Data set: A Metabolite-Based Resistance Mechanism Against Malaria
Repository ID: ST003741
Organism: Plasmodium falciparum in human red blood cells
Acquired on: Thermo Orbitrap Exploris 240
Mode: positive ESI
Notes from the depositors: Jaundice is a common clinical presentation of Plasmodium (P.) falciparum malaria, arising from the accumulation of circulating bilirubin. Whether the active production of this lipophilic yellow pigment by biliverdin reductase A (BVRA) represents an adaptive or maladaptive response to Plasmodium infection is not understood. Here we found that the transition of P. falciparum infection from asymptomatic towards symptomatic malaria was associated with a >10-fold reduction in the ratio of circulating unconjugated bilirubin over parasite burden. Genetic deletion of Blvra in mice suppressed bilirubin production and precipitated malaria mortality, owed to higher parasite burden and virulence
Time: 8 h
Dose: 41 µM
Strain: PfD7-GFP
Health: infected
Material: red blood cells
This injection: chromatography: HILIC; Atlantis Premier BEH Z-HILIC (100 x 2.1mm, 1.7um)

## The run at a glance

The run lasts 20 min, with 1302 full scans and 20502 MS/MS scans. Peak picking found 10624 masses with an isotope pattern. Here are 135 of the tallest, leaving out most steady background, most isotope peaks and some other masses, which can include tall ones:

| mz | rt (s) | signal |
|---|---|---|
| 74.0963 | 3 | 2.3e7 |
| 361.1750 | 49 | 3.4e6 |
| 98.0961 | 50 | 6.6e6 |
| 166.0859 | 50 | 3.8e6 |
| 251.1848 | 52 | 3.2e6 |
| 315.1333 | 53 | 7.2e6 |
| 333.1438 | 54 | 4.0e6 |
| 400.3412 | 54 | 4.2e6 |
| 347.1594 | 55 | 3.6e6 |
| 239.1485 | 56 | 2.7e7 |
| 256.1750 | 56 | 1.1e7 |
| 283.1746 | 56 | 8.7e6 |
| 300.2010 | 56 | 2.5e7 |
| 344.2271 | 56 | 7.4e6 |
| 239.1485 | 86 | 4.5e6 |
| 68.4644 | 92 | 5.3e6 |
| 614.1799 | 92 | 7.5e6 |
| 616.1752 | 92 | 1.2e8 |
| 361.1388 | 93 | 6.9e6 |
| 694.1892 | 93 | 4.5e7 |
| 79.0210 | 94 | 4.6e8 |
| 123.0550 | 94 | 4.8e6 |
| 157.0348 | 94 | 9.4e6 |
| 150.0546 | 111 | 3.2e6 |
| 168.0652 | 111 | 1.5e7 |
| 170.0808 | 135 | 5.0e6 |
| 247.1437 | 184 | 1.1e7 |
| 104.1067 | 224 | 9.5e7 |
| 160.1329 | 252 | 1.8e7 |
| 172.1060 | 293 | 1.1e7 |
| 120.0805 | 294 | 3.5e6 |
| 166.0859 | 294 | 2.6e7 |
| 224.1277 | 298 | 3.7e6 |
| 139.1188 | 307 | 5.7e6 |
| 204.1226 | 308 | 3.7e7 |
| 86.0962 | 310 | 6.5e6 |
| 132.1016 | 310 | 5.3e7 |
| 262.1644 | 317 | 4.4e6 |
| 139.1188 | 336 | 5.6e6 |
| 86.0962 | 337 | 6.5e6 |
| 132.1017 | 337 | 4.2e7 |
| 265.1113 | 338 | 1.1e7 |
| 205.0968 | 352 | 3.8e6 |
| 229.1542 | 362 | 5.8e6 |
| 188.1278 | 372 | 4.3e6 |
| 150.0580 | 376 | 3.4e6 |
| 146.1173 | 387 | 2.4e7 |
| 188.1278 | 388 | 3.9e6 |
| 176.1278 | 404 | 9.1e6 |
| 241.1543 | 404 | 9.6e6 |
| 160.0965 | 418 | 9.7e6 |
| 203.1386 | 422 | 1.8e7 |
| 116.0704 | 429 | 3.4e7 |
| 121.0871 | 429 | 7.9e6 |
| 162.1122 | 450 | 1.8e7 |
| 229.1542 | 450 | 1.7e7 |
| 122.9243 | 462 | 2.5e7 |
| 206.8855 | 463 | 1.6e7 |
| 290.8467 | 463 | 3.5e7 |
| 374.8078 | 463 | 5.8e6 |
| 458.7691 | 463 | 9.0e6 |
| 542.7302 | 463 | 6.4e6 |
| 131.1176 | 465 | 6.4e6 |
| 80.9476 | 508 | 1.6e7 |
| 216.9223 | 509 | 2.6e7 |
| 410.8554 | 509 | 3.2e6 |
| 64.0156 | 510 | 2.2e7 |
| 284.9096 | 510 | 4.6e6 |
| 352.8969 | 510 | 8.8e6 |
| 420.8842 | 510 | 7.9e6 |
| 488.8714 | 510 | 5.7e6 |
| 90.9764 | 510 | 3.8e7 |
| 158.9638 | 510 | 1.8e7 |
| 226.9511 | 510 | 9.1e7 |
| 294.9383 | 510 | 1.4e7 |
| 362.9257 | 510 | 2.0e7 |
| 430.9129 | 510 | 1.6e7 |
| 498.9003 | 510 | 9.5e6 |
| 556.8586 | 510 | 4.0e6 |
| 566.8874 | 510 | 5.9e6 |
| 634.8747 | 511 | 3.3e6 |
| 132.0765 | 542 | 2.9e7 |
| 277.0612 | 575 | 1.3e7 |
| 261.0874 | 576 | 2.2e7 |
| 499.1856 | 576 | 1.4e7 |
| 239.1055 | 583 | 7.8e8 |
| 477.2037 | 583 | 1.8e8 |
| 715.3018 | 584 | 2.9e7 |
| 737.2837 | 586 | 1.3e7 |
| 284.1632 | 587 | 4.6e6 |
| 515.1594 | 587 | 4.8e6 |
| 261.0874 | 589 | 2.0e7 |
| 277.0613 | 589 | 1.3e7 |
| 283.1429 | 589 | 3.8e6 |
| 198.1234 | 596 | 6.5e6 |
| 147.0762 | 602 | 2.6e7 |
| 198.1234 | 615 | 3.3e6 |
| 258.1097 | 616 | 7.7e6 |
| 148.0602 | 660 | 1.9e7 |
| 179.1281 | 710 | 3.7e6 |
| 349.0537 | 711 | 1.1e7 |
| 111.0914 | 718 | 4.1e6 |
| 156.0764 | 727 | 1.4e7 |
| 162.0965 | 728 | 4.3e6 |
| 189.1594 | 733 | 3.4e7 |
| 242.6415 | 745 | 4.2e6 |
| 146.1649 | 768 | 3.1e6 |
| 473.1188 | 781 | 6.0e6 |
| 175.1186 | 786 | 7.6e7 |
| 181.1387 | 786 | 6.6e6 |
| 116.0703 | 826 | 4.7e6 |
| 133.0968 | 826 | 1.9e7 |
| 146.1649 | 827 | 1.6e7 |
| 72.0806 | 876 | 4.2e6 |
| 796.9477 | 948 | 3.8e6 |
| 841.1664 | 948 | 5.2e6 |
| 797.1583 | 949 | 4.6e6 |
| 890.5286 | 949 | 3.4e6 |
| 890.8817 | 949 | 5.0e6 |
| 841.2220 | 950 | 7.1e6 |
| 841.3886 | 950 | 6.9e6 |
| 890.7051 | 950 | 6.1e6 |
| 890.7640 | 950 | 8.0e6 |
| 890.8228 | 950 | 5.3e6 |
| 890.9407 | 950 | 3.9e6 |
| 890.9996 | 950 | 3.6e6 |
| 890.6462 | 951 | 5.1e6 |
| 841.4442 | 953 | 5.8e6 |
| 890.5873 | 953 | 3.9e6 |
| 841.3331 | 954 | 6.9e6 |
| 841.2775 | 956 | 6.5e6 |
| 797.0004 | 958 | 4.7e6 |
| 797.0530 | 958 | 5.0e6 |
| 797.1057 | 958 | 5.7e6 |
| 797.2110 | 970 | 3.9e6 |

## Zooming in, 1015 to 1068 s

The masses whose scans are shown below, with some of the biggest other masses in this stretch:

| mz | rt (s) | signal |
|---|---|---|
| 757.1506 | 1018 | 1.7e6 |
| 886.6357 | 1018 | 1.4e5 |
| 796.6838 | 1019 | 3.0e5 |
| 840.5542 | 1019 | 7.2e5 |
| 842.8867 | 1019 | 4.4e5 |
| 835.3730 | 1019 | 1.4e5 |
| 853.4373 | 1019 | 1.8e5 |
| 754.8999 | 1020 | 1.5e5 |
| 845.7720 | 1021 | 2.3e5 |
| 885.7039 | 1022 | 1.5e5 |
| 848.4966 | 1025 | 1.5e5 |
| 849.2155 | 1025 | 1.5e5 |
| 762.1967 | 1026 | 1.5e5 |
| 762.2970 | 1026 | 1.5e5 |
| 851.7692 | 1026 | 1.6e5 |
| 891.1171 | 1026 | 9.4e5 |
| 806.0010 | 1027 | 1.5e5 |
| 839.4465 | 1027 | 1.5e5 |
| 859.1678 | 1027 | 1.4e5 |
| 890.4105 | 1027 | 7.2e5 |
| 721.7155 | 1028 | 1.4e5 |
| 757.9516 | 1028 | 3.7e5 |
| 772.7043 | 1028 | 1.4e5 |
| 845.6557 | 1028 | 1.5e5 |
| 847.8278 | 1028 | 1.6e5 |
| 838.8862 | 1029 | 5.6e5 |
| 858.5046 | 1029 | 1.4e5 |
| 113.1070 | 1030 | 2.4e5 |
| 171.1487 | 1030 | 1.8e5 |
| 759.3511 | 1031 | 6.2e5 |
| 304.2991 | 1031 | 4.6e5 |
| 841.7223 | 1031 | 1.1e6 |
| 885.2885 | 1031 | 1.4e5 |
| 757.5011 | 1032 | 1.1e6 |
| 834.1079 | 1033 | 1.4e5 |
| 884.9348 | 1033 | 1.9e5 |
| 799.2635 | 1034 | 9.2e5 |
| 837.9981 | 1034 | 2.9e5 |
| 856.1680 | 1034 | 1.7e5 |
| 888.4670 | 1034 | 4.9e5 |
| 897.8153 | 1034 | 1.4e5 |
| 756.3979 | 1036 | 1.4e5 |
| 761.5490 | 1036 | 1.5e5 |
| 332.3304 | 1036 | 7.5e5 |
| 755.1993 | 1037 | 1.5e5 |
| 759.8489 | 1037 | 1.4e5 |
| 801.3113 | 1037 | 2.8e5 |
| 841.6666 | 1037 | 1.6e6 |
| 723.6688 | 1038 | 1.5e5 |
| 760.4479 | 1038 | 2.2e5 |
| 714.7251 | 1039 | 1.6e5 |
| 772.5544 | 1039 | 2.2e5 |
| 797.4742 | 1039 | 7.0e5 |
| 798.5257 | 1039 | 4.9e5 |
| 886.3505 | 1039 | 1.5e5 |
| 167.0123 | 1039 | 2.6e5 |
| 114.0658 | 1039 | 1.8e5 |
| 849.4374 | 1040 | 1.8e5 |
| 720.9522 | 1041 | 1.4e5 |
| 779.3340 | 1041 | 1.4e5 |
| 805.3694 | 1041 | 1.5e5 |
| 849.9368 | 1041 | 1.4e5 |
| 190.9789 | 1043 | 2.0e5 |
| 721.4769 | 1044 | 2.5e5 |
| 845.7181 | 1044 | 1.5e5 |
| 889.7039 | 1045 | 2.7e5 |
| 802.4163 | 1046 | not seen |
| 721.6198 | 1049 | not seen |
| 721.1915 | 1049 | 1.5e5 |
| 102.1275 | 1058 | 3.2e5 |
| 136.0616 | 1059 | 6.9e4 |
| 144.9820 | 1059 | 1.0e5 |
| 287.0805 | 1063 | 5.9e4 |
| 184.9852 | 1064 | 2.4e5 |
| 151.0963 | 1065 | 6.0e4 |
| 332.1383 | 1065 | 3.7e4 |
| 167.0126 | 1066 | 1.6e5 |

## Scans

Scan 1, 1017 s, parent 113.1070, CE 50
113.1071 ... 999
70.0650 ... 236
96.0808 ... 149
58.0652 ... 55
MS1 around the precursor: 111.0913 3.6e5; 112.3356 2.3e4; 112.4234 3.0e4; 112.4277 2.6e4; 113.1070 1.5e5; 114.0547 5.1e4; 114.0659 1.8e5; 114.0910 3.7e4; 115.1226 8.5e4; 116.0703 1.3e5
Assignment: Ion C6H13N2+, likely [M+H]+ of C6H12N2; structure open. (p = 0.96).
Annotated peaks:
58.0652 = C3H8N+
70.0650 = C4H8N+
96.0808 = C6H10N+
113.1071 = precursor

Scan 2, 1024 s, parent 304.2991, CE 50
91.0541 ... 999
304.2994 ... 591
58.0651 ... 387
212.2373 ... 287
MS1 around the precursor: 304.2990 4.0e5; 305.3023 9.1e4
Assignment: [M]+ of C21H38N: Benzododecinium, CCCCCCCCCCCC[N+](C)(C)Cc1ccccc1, or an isomer much like it. (p = 0.97). Likely class: Benzene and substituted derivatives.
Annotated peaks:
58.0651 = C3H8N+
91.0541 = C7H7+
212.2373 = C14H30N+
304.2994 = precursor

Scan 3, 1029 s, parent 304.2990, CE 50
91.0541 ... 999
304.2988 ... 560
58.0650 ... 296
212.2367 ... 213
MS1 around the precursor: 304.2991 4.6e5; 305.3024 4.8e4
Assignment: [M]+ of C21H38N: Benzododecinium, CCCCCCCCCCCC[N+](C)(C)Cc1ccccc1, or an isomer much like it. (p = 0.97). Likely class: Benzene and substituted derivatives.
Annotated peaks:
58.0650 = C3H8N+
91.0541 = C7H7+
212.2367 = C14H30N+
304.2988 = precursor

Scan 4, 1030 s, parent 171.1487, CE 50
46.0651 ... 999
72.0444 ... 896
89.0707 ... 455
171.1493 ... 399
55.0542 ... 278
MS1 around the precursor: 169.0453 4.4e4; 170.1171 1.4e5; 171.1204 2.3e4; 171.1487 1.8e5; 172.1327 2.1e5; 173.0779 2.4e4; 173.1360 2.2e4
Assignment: Ion C9H19N2O+, likely [M+H]+ of C9H18N2O; structure open. (p = 0.99). Likely class: Organic carbonic acids and derivatives.
Structure candidates for C9H18N2O [M+H]+, most likely first:
3-Cyclohexyl-1,1-dimethylurea, CN(C)C(=O)NC1CCCCC1 (31%)
not listed (69%)
Annotated peaks:
46.0651 = C2H8N+
55.0542 = C4H7+
72.0444 = C3H6NO+
89.0707 = C3H9N2O+
171.1493 = precursor

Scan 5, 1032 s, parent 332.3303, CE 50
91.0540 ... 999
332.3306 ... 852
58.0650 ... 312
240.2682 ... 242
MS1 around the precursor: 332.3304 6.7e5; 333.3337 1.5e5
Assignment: [M]+ of C23H42N: Benzyl-dimethyl-tetradecylammonium, CCCCCCCCCCCCCC[N+](C)(C)Cc1ccccc1, or an isomer much like it. (p = 0.97). Likely class: Benzene and substituted derivatives.
Annotated peaks:
58.0650 = C3H8N+
91.0540 = C7H7+
240.2682 = C16H34N+
332.3306 = precursor

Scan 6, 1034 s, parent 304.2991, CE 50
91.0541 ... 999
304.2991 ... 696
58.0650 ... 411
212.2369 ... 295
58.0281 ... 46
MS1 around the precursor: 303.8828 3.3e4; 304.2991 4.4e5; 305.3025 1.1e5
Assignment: [M]+ of C21H38N: Benzododecinium, CCCCCCCCCCCC[N+](C)(C)Cc1ccccc1, or an isomer much like it. (p = 0.97). Likely class: Benzene and substituted derivatives.
Annotated peaks:
58.0650 = C3H8N+
91.0541 = C7H7+
212.2369 = C14H30N+
304.2991 = precursor

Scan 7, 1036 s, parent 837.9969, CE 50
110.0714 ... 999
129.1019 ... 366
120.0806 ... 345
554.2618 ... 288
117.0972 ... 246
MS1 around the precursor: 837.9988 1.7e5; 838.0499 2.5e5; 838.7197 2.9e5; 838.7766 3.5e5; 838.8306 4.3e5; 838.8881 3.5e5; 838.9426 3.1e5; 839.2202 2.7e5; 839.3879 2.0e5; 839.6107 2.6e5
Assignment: By mass alone: 129.1019 C6H13N2O+, 120.0806 C8H10N+, 110.0714 C5H8N3+. Commonly read as 120.0806 (phenylalanine immonium), 110.0714 (histidine immonium), though other structures fit. The spectrum may be mixed.

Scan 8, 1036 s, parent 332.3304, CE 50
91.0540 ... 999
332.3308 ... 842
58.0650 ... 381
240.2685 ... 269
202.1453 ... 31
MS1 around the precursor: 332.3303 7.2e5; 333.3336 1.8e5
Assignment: [M]+ of C23H42N: Benzyl-dimethyl-tetradecylammonium, CCCCCCCCCCCCCC[N+](C)(C)Cc1ccccc1, or an isomer much like it. (p = 0.96). Likely class: Benzene and substituted derivatives.
Annotated peaks:
58.0650 = C3H8N+
91.0540 = C7H7+
240.2685 = C16H34N+
332.3308 = precursor

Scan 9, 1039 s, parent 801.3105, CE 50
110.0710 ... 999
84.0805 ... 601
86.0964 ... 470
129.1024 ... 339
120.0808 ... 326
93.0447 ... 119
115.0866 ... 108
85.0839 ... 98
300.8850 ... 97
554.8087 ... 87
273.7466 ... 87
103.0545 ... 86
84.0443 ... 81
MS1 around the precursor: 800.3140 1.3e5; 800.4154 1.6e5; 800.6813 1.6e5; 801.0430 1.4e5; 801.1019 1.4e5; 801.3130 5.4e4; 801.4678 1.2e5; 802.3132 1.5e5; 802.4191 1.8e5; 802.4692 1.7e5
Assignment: By mass alone: 129.1024 C6H13N2O+, 120.0808 C8H10N+, 115.0866 C5H11N2O+, 110.0710 C5H8N3+, 103.0545 C8H7+, 93.0447 C5H5N2+, 86.0964 C5H12N+, 84.0805 C5H10N+, 84.0443 C4H6NO+. Commonly read as 120.0808 (phenylalanine immonium), 110.0710 (histidine immonium), 86.0964 (leucine or isoleucine immonium), though other structures fit. The spectrum may be mixed.

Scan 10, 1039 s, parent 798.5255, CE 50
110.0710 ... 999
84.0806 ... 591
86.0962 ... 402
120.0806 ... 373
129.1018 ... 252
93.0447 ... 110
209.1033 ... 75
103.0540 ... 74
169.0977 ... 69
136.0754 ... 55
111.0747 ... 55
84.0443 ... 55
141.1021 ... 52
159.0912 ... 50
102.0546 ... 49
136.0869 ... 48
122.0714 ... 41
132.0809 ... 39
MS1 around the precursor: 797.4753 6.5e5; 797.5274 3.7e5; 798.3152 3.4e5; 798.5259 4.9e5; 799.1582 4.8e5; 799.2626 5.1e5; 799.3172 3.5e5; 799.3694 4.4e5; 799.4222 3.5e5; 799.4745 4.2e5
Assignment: By mass alone: 159.0912 C10H11N2+, 141.1021 C7H13N2O+, 136.0754 C8H10NO+, 129.1018 C6H13N2O+, 120.0806 C8H10N+, 110.0710 C5H8N3+, 103.0540 C8H7+, 93.0447 C5H5N2+, 86.0962 C5H12N+, 84.0806 C5H10N+, 84.0443 C4H6NO+. Commonly read as 120.0806 (phenylalanine immonium), 110.0710 (histidine immonium), 86.0962 (leucine or isoleucine immonium), though other structures fit. The spectrum may be mixed.

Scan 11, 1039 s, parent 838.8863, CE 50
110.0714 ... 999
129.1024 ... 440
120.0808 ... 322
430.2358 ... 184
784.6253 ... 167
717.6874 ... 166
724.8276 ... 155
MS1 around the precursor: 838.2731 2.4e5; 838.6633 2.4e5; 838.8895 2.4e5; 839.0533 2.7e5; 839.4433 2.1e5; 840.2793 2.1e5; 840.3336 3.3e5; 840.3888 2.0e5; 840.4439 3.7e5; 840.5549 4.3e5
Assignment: By mass alone: 129.1024 C6H13N2O+, 120.0808 C8H10N+, 110.0714 C5H8N3+. Commonly read as 120.0808 (phenylalanine immonium), 110.0714 (histidine immonium), though other structures fit. The spectrum may be mixed.

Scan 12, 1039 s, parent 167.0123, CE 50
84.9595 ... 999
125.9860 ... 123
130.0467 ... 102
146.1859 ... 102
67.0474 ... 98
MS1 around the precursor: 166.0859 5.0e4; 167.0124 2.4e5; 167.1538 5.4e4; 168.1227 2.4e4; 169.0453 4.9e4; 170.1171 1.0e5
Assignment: Probably not a sample metabolite as such: calcium adduct ion, CaC5H7N2O2+. A better scan would help confirm this. (p = 0.74)

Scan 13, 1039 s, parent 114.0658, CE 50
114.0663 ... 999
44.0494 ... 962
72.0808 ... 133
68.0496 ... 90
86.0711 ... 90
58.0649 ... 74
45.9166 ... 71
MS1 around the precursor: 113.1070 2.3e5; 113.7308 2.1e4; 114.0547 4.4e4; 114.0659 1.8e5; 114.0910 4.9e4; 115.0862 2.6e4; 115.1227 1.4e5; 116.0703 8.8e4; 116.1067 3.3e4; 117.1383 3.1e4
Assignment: Likely Creatinine, CN1CC(=O)NC1=N (C4H7N3O, [M+H]+). (p = 0.86). Likely class: Carboxylic acids and derivatives.
Structure candidates for C4H7N3O [M+H]+, most likely first:
Creatinine, CN1CC(=O)NC1=N (86%)
not listed (14%)
Annotated peaks:
44.0494 = C2H6N+
58.0649 = C3H8N+
86.0711 = C3H8N3+
114.0663 = precursor

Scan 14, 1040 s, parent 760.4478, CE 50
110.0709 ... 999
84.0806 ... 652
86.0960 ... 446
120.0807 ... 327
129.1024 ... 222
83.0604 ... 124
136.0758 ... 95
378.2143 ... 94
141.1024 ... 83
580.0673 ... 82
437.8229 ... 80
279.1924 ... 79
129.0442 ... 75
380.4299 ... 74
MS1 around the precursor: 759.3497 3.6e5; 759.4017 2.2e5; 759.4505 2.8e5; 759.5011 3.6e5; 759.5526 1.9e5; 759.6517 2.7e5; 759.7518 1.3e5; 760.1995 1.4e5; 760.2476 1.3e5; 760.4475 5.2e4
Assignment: By mass alone: 141.1024 C7H13N2O+, 136.0758 C8H10NO+, 129.1024 C6H13N2O+, 129.0442 C8H5N2+, 120.0807 C8H10N+, 110.0709 C5H8N3+, 86.0960 C5H12N+, 84.0806 C5H10N+, 83.0604 C4H7N2+. Commonly read as 120.0807 (phenylalanine immonium), 110.0709 (histidine immonium), 86.0960 (leucine or isoleucine immonium), though other structures fit. The spectrum may be mixed.

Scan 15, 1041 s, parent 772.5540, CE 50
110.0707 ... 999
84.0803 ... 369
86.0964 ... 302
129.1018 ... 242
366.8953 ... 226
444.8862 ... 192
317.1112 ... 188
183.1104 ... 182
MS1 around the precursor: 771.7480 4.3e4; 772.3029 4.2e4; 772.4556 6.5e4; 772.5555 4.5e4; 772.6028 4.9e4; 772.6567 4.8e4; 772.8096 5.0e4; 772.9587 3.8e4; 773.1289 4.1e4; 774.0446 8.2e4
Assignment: By mass alone: 129.1018 C6H13N2O+, 110.0707 C5H8N3+, 86.0964 C5H12N+, 84.0803 C5H10N+. Commonly read as 110.0707 (histidine immonium), 86.0964 (leucine or isoleucine immonium), 84.0803 (lysine or pipecolate immonium), though other structures fit. The spectrum may be mixed.

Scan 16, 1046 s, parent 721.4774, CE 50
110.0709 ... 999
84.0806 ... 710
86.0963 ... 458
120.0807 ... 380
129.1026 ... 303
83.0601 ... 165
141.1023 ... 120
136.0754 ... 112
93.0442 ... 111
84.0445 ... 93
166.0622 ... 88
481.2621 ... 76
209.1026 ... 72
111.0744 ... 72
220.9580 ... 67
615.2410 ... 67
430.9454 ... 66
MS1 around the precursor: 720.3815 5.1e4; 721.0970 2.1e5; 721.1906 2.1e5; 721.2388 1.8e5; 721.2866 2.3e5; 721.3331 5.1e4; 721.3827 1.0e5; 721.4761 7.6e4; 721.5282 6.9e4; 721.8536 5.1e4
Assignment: By mass alone: 141.1023 C7H13N2O+, 136.0754 C8H10NO+, 120.0807 C8H10N+, 110.0709 C5H8N3+, 93.0442 C5H5N2+, 86.0963 C5H12N+, 84.0806 C5H10N+, 84.0445 C4H6NO+, 83.0601 C4H7N2+. Commonly read as 120.0807 (phenylalanine immonium), 110.0709 (histidine immonium), 86.0963 (leucine or isoleucine immonium), though other structures fit. The spectrum may be mixed.

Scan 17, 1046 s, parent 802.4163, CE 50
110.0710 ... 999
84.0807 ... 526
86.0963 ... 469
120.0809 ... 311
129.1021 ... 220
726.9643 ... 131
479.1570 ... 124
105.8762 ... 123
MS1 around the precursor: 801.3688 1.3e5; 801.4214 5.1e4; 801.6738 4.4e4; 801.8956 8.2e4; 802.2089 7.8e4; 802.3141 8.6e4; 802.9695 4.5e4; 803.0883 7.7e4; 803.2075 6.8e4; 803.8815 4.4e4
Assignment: By mass alone: 129.1021 C6H13N2O+, 120.0809 C8H10N+, 110.0710 C5H8N3+, 86.0963 C5H12N+, 84.0807 C5H10N+. Commonly read as 120.0809 (phenylalanine immonium), 110.0710 (histidine immonium), 86.0963 (leucine or isoleucine immonium), though other structures fit.

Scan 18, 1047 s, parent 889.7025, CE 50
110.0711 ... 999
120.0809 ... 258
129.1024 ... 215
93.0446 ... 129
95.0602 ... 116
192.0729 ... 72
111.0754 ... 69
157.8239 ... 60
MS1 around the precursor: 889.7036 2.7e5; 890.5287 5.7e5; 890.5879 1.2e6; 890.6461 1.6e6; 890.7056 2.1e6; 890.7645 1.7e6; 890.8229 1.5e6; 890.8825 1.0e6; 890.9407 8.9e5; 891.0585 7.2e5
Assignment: By mass alone: 129.1024 C6H13N2O+, 120.0809 C8H10N+, 110.0711 C5H8N3+, 95.0602 C5H7N2+, 93.0446 C5H5N2+. Commonly read as 120.0809 (phenylalanine immonium), 110.0711 (histidine immonium), though other structures fit. The spectrum may be mixed.

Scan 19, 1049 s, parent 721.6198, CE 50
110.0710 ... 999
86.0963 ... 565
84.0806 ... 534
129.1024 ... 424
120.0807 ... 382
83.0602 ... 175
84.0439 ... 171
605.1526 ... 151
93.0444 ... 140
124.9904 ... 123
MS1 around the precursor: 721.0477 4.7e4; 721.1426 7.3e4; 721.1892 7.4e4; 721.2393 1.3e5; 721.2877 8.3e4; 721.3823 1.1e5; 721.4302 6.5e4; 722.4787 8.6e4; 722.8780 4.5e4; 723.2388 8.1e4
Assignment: By mass alone: 129.1024 C6H13N2O+, 120.0807 C8H10N+, 110.0710 C5H8N3+, 93.0444 C5H5N2+, 86.0963 C5H12N+, 84.0806 C5H10N+, 84.0439 C4H6NO+, 83.0602 C4H7N2+. Commonly read as 120.0807 (phenylalanine immonium), 110.0710 (histidine immonium), 86.0963 (leucine or isoleucine immonium), though other structures fit.

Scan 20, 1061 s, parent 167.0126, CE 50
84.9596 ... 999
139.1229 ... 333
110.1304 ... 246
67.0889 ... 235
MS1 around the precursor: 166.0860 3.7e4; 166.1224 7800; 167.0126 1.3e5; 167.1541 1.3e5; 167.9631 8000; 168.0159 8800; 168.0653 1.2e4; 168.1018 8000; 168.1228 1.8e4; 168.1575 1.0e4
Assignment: Likely inorganic or metal-containing ion. A better scan would help confirm this. (p = 0.78) The spectrum may be mixed.

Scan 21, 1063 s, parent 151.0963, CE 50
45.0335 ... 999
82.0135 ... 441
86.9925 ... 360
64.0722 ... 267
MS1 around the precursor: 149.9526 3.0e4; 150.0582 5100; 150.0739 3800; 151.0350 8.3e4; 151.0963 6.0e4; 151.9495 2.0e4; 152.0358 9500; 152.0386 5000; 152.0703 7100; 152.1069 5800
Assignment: [M+H]+ of C6H14O4; best candidate, uncertain: Triethylene glycol, OCCOCCOCCO. Some main peaks are unassigned, so the spectrum may be mixed. The spectrum may be mixed.

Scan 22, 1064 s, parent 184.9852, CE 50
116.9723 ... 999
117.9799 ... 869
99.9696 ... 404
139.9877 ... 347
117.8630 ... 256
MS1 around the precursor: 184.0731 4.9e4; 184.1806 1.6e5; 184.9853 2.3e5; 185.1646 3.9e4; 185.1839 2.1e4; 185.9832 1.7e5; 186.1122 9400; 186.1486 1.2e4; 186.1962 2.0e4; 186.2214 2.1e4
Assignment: Likely inorganic or metal-containing ion. (p = 0.65)

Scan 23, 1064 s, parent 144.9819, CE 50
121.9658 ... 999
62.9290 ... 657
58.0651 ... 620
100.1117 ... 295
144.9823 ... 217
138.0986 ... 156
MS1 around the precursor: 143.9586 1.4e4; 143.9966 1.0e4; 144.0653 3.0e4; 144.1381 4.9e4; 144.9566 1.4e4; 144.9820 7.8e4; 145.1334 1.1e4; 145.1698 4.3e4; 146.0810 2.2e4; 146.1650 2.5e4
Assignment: Likely inorganic or metal-containing ion. A better scan would help confirm this. (p = 0.78) The spectrum may be mixed.

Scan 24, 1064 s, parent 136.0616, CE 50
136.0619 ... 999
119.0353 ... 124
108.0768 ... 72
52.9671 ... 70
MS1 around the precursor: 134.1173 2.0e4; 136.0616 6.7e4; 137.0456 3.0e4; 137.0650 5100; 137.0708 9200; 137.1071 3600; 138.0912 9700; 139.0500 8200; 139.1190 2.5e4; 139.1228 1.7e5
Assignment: The ion is C5H6N5+.

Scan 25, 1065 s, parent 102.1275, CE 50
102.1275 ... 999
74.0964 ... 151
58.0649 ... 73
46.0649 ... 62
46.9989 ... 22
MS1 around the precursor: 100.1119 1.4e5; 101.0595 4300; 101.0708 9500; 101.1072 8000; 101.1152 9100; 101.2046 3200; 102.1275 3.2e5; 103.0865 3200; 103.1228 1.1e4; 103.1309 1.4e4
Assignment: Likely Triethylamine, CCN(CC)CC (C6H15N, [M+H]+). (p = 0.71). Likely class: Organonitrogen compounds.
Structure candidates for C6H15N [M+H]+, most likely first:
Triethylamine, CCN(CC)CC (71%)
not listed (29%)
Annotated peaks:
46.0649 = C2H8N+
58.0649 = C3H8N+
74.0964 = C4H12N+
102.1275 = precursor

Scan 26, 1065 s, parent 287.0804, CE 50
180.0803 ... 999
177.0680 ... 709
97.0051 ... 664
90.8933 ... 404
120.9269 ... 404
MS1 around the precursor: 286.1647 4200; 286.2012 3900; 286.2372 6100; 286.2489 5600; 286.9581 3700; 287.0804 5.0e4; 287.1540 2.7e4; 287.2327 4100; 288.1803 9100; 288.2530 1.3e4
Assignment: Ion formula probably C9H21O6P2+. A better scan would help confirm this. Some main peaks are unassigned, so the spectrum may be mixed.

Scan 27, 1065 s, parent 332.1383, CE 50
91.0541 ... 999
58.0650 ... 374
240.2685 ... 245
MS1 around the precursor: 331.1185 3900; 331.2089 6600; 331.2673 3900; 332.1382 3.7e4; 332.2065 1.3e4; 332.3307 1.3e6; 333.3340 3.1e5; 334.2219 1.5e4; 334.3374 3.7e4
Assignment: By mass alone: 91.0541 C7H7+, 58.0650 C3H8N+. Commonly read as 91.0541 (benzyl or tropylium), though other structures fit. Ranked ion formulas (unconfirmed): C20H18N3O2+ 0.44. The spectrum may be mixed.

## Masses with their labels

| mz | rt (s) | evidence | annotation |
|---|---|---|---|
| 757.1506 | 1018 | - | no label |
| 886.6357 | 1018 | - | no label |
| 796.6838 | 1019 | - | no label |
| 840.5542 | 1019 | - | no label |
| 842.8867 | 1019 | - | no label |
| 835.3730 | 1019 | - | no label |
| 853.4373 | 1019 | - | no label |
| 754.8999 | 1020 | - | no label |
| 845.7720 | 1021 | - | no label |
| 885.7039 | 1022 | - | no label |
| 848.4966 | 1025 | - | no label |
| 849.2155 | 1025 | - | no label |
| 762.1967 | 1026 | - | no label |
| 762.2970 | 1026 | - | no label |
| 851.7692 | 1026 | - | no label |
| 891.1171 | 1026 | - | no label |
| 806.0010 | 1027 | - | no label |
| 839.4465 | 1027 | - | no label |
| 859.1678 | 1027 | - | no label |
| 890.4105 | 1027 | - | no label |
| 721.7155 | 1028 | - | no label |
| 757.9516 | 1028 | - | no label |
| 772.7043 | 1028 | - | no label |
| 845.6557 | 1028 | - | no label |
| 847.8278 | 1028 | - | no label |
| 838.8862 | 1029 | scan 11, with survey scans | probably an isotope peak of 838.5526 |
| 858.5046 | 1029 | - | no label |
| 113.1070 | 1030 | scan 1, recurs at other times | probably C6H12N2 [M+H]+ (perhaps background, or a peak's tail) |
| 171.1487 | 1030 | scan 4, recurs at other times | probably C9H18N2O [M+H]+ (perhaps background, or a peak's tail) |
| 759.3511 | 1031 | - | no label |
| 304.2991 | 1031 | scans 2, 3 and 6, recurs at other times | Benzododecinium or an isomer, C21H38N [M]+, usually a lab contaminant (perhaps background, or a peak's tail) |
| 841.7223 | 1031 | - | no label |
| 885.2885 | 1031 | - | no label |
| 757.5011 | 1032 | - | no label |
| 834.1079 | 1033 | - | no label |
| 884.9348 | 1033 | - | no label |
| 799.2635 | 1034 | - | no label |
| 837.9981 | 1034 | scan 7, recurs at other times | no label (perhaps background, or a peak's tail) |
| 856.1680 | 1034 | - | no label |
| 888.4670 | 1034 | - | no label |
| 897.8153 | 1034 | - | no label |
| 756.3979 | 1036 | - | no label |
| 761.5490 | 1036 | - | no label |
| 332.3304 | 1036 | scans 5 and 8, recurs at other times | Benzyl-dimethyl-tetradecylammonium or an isomer, C23H42N [M]+, usually a lab contaminant (perhaps background, or a peak's tail) |
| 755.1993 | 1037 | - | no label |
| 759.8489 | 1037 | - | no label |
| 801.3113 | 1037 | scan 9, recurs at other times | no label (perhaps background, or a peak's tail) |
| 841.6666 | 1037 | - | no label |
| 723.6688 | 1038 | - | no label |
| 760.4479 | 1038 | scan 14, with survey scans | probably an isotope peak of 759.4508 |
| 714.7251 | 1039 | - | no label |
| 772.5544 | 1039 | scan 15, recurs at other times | no label (perhaps background, or a peak's tail) |
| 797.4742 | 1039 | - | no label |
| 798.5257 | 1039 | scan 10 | no label |
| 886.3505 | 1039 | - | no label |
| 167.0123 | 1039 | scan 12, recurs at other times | probably a calcium adduct ion (perhaps background, or a peak's tail) |
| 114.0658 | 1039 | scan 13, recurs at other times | likely Creatinine, C4H7N3O [M+H]+ (perhaps background, or a peak's tail) |
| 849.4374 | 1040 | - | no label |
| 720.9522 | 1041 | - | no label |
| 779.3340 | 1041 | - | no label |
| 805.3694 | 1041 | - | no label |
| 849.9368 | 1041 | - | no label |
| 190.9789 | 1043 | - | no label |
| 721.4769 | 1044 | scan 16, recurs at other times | no label (perhaps background, or a peak's tail) |
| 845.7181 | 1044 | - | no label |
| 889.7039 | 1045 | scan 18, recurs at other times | no label (perhaps background, or a peak's tail) |
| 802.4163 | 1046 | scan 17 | no label |
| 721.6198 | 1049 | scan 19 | no label |
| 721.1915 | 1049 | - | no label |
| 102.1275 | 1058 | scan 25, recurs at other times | likely Triethylamine, C6H15N [M+H]+, usually a lab contaminant (perhaps background, or a peak's tail) |
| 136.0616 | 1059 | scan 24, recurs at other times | probably C5H6N5+ (perhaps background, or a peak's tail) |
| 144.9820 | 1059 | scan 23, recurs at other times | probably an inorganic or metal-containing ion (perhaps background, or a peak's tail) |
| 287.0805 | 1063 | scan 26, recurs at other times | tentatively C9H21O6P2+ (the spectrum may be mixed) (perhaps background, or a peak's tail) |
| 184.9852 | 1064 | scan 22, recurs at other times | probably an inorganic or metal-containing ion (perhaps background, or a peak's tail) |
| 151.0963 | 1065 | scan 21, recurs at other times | tentatively Triethylene glycol, C6H14O4 [M+H]+ (the spectrum may be mixed), usually a lab contaminant (perhaps background, or a peak's tail) |
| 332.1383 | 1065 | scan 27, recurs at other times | no label (perhaps background, or a peak's tail) |
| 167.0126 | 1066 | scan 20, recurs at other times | probably an inorganic or metal-containing ion (perhaps background, or a peak's tail) |